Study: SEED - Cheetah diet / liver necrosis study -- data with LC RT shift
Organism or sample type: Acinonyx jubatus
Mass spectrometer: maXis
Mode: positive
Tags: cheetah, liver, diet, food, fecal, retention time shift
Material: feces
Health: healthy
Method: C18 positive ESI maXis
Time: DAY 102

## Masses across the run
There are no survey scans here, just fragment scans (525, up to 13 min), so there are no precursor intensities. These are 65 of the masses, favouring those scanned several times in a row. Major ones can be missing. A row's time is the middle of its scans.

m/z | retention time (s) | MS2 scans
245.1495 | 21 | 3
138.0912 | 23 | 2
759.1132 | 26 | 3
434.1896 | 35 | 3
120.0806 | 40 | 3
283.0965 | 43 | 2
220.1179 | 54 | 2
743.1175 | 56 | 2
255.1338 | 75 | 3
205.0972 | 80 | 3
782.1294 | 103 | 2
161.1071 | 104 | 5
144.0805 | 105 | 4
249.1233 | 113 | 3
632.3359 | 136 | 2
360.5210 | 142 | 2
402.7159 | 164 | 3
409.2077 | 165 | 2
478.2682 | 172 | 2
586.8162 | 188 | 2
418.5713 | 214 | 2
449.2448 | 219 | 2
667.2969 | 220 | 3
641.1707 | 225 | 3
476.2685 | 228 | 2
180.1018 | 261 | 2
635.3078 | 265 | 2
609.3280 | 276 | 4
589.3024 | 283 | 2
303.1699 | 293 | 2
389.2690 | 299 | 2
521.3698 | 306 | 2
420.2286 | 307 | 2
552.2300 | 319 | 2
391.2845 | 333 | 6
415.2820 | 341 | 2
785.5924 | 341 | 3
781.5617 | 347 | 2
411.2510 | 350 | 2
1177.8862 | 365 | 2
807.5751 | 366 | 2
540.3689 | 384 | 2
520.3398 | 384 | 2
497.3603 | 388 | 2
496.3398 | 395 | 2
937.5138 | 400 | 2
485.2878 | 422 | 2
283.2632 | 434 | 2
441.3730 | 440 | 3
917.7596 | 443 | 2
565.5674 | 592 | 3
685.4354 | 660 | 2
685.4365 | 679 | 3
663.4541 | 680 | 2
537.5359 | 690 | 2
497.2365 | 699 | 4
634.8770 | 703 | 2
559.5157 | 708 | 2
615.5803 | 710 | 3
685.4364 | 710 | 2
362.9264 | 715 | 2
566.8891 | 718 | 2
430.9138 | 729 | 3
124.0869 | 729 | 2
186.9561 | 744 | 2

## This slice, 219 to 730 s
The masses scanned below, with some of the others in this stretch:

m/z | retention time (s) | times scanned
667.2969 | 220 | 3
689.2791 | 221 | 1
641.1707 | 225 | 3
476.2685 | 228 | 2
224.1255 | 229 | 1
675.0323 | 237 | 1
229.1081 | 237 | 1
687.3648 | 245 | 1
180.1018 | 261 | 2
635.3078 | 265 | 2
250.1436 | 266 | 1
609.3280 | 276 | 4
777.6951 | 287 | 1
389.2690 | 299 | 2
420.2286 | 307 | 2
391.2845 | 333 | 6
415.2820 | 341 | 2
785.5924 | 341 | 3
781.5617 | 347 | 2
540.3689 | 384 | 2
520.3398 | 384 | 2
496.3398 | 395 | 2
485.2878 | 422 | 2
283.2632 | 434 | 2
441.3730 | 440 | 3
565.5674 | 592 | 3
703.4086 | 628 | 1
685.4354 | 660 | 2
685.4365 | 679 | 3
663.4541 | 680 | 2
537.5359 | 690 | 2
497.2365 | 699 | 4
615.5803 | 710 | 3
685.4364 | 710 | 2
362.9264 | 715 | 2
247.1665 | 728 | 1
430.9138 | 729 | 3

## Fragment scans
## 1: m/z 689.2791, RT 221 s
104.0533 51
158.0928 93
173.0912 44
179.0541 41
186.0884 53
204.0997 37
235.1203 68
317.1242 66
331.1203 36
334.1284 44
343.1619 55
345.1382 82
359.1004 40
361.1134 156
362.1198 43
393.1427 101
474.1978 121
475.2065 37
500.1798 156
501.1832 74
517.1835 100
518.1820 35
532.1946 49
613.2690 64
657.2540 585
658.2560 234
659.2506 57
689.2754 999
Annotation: Ion C34H42N4NaO10+, likely [M+Na]+ of C34H42N4O10; structure open. Likely class: Tetrapyrroles and derivatives. Another ion of the same compound would help confirm this.
Assigned peaks:
- 689.2754 C34H42N4NaO10+ precursor
- 657.2540 C33H38N4NaO9+ (CH4O lost)
- 518.1820 C29H28NO8+ (C5H14N3NaO2 lost)
- 475.2065 C24H31N2O8+
- 474.1978 C25H29N3NaO5+
- 359.1004 C19H16N2NaO4+
- 334.1284 C17H20NO6+
- 331.1203 C22H16N2Na+
- 317.1242 C15H17N4O4+
- 235.1203 C14H16N2Na+
- 204.0997 C10H15NNaO2+
- 186.0884 C10H13NNaO+
- 173.0912 C7H13N2O3+

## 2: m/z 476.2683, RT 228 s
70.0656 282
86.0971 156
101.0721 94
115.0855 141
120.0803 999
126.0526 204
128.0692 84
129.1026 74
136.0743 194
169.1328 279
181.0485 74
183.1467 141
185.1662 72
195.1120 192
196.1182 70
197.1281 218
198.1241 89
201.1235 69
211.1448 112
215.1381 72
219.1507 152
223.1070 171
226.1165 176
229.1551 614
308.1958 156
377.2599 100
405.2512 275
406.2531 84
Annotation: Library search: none. No formula scored well. Small ions: 129.1026 C6H13N2O+, 120.0803 C8H10N+, 70.0656 C4H8N+.

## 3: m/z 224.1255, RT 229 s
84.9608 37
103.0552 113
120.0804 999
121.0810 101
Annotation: Ion formula C10H19NNaO3+; adduct and structure open. Another ion of the same compound would help confirm this.
Assigned peaks:
- 120.0804 C8H10N+

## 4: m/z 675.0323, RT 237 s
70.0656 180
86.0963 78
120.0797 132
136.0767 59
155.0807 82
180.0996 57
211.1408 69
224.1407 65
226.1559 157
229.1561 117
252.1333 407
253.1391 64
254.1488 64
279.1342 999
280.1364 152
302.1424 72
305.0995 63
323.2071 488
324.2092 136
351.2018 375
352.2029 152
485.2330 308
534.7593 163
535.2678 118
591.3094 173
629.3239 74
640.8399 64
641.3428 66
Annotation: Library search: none. No formula scored well. Small ions: 86.0963 C5H12N+, 70.0656 C4H8N+.

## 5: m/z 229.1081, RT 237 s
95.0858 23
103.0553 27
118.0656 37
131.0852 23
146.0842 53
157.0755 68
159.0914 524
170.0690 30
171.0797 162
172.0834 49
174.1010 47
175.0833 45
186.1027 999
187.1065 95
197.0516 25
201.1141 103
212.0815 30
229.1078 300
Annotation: Ion C12H13N4O+, likely [M+H]+ of C12H12N4O; structure open.
Assigned peaks:
- 229.1078 C12H13N4O+ precursor
- 201.1141 C11H13N4+ (CO lost)
- 186.1027 C11H12N3+ (HNCO lost)
- 159.0914 C10H11N2+ (C2H2N2O lost)
- 157.0755 C10H9N2+ (C2H4N2O lost)

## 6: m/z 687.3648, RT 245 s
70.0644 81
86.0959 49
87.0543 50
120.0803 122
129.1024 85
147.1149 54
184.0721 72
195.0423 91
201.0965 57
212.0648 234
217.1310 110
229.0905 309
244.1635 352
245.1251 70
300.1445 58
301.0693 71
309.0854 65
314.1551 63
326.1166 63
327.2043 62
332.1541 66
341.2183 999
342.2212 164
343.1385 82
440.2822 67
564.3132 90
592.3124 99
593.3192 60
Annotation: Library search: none. No formula scored well. Small ions: 129.1024 C6H13N2O+, 120.0803 C8H10N+, 70.0644 C4H8N+.

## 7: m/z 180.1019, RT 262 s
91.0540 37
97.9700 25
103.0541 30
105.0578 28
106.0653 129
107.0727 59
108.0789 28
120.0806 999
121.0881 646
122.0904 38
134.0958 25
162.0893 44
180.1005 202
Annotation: Ion C10H14NO2+, likely [M+H]+ of C10H13NO2; structure open.
Assigned peaks:
- 180.1005 C10H14NO2+ precursor
- 121.0881 C8H11N+•
- 120.0806 C8H10N+ (C2H4O2 lost)
- 106.0653 C7H8N+ (C3H6O2 lost)

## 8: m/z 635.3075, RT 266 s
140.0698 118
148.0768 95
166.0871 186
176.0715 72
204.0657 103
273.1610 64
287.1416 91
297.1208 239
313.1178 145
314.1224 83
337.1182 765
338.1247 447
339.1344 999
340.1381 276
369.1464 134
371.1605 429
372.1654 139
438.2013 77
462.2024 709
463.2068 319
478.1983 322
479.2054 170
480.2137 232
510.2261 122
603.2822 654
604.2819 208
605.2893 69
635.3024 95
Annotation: Ion C34H43N4O8+, likely [M+H]+ of C34H42N4O8; structure open.
Chance of each structure for C34H42N4O8 [M+H]+:
- CCC1=C(C)C(Cc2[nH]c(C3c4[nH]c(CC5NC(=O)C(C)=C5CCO)c(C)c4C(=O)C3C(=O)OC)c(CCC(=O)O)c2C)NC1=O (in silico) (21%)
- other (79%)
Assigned peaks:
- 635.3024 C34H43N4O8+ precursor
- 603.2822 C33H39N4O7+ (CH4O lost)
- 510.2261 C32H32NO5+
- 479.2054 C28H31O7+ (C6H12N4O lost)
- 462.2024 C26H28N3O5+ (C8H15NO3 lost)
- 438.2013 C24H28N3O5+ (C10H15NO3 lost)
- 371.1605 C20H23N2O5+
- 369.1464 C23H19N3O2+•
- 339.1344 C19H19N2O4+
- 338.1247 C19H18N2O4+•
- 337.1182 C19H17N2O4+
- 314.1224 C14H20NO7+
- 313.1178 C17H17N2O4+
- 297.1208 C14H19NO6+•
- 204.0657 C11H10NO3+
- 140.0698 C7H10NO2+

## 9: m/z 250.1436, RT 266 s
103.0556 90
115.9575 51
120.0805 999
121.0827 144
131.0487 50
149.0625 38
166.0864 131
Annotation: Ion formula C14H20NO3+; adduct and structure open.
Assigned peaks:
- 166.0864 C9H12NO2+ (C5H8O lost)
- 131.0487 C9H7O+ (C5H13NO2 lost)
- 120.0805 C8H10N+ (C6H10O3 lost)

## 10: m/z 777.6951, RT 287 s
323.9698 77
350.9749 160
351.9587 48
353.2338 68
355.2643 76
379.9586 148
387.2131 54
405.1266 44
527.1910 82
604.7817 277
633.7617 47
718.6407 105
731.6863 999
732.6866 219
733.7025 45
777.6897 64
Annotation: Ion formula C47H94NaO6+; adduct and structure open.
Assigned peaks:
- 777.6897 C47H94NaO6+ precursor
- 733.7025 C46H94NaO4+ (CO2 lost)
- 731.6863 C46H92NaO4+ (CH2O2 lost)

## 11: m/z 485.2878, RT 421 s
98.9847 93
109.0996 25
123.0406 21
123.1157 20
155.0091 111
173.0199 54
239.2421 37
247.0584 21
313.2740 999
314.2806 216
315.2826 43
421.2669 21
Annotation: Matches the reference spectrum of LPG 16:0: C22H45O9P, ion [M+H]+.
Assigned peaks:
- 313.2740 C19H37O3+ (C3H9O6P lost)
- 247.0584 C6H16O8P+
- 173.0199 C3H10O6P+

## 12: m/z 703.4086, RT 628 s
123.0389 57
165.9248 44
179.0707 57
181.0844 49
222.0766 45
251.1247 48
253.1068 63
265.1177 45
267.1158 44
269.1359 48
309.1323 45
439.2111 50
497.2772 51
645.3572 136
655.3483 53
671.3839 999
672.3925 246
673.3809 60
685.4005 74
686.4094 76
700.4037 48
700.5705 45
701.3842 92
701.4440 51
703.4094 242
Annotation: Best formula C32H53F3N8O6 as [M+H]+; not identified further.
Assigned peaks:
- 703.4094 C32H54F3N8O6+ precursor
- 685.4005 C32H52F3N8O5+ (H2O lost)
- 672.3925 C31H51F3N8O5+•
- 671.3839 C31H50F3N8O5+ (CH4O lost)
- 645.3572 C30H48F3N6O6+ (C2H6N2 lost)
- 253.1068 C13H17O5+
- 123.0389 C2H7N2O4+

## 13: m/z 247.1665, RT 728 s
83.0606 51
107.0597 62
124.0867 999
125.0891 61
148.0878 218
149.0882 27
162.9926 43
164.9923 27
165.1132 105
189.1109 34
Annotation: Ion formula C12H19N6+; adduct and structure open. Another ion of the same compound would help confirm this.
Assigned peaks:
- 165.1132 C8H13N4+ (C4H6N2 lost)
- 124.0867 C6H10N3+ (C6H9N3 lost)
- 107.0597 C6H7N2+ (C6H12N4 lost)
- 83.0606 C4H7N2+ (C8H12N4 lost)

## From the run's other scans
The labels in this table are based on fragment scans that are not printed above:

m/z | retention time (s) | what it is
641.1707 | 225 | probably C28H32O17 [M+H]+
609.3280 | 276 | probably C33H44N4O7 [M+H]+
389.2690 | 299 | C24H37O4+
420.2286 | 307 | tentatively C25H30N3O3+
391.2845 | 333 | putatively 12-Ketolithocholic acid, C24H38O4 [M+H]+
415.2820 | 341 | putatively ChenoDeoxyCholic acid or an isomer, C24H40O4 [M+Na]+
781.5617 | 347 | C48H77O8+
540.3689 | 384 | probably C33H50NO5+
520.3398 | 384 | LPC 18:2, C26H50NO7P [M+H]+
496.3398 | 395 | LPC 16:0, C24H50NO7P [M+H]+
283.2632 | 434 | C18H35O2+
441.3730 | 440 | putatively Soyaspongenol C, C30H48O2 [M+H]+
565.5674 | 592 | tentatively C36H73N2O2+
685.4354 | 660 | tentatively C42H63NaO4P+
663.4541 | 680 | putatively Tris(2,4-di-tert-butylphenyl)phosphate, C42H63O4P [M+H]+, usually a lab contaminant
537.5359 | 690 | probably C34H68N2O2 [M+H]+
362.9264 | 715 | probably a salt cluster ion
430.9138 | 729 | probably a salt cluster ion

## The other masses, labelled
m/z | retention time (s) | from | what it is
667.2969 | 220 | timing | probably [M+H]+ of the molecule that gives 689.2791 (C34H42N4O10)
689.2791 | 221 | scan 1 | probably C34H42N4O10 [M+Na]+
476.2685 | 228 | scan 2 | unknown
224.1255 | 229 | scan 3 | probably C10H19NNaO3+
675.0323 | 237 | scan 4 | unknown
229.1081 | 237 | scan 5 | probably C12H12N4O [M+H]+
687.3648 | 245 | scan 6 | unknown
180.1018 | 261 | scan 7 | probably C10H13NO2 [M+H]+
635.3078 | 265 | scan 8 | probably C34H42N4O8 [M+H]+
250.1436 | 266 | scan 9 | C14H20NO3+
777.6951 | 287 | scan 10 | C47H94NaO6+
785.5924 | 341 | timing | probably [2M+H]+ of the molecule that gives 415.2820 (putatively ChenoDeoxyCholic acid or an isomer)
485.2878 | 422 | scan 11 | putatively LPG 16:0, C22H45O9P [M+H]+
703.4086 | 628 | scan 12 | probably C32H53F3N8O6 [M+H]+
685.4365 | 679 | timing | probably [M+Na]+ of the molecule that gives 663.4541 (putatively Tris(2,4-di-tert-butylphenyl)phosphate), usually a lab contaminant
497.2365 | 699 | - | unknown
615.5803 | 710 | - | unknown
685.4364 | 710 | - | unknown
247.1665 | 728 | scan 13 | probably C12H19N6+

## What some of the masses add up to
- At 221 s, 2 masses probably come from one molecule, C34H42N4O10: 689.2791 [M+Na]+ and 667.2969 [M+H]+.
- At 341 s, 2 masses probably come from one molecule, putatively ChenoDeoxyCholic acid or an isomer (C24H40O4): 415.2820 [M+Na]+ and 785.5924 [2M+H]+.
- At 680 s, 2 masses probably come from one molecule, putatively Tris(2,4-di-tert-butylphenyl)phosphate (C42H63O4P), usually a lab contaminant: 663.4541 [M+H]+ and 685.4365 [M+Na]+.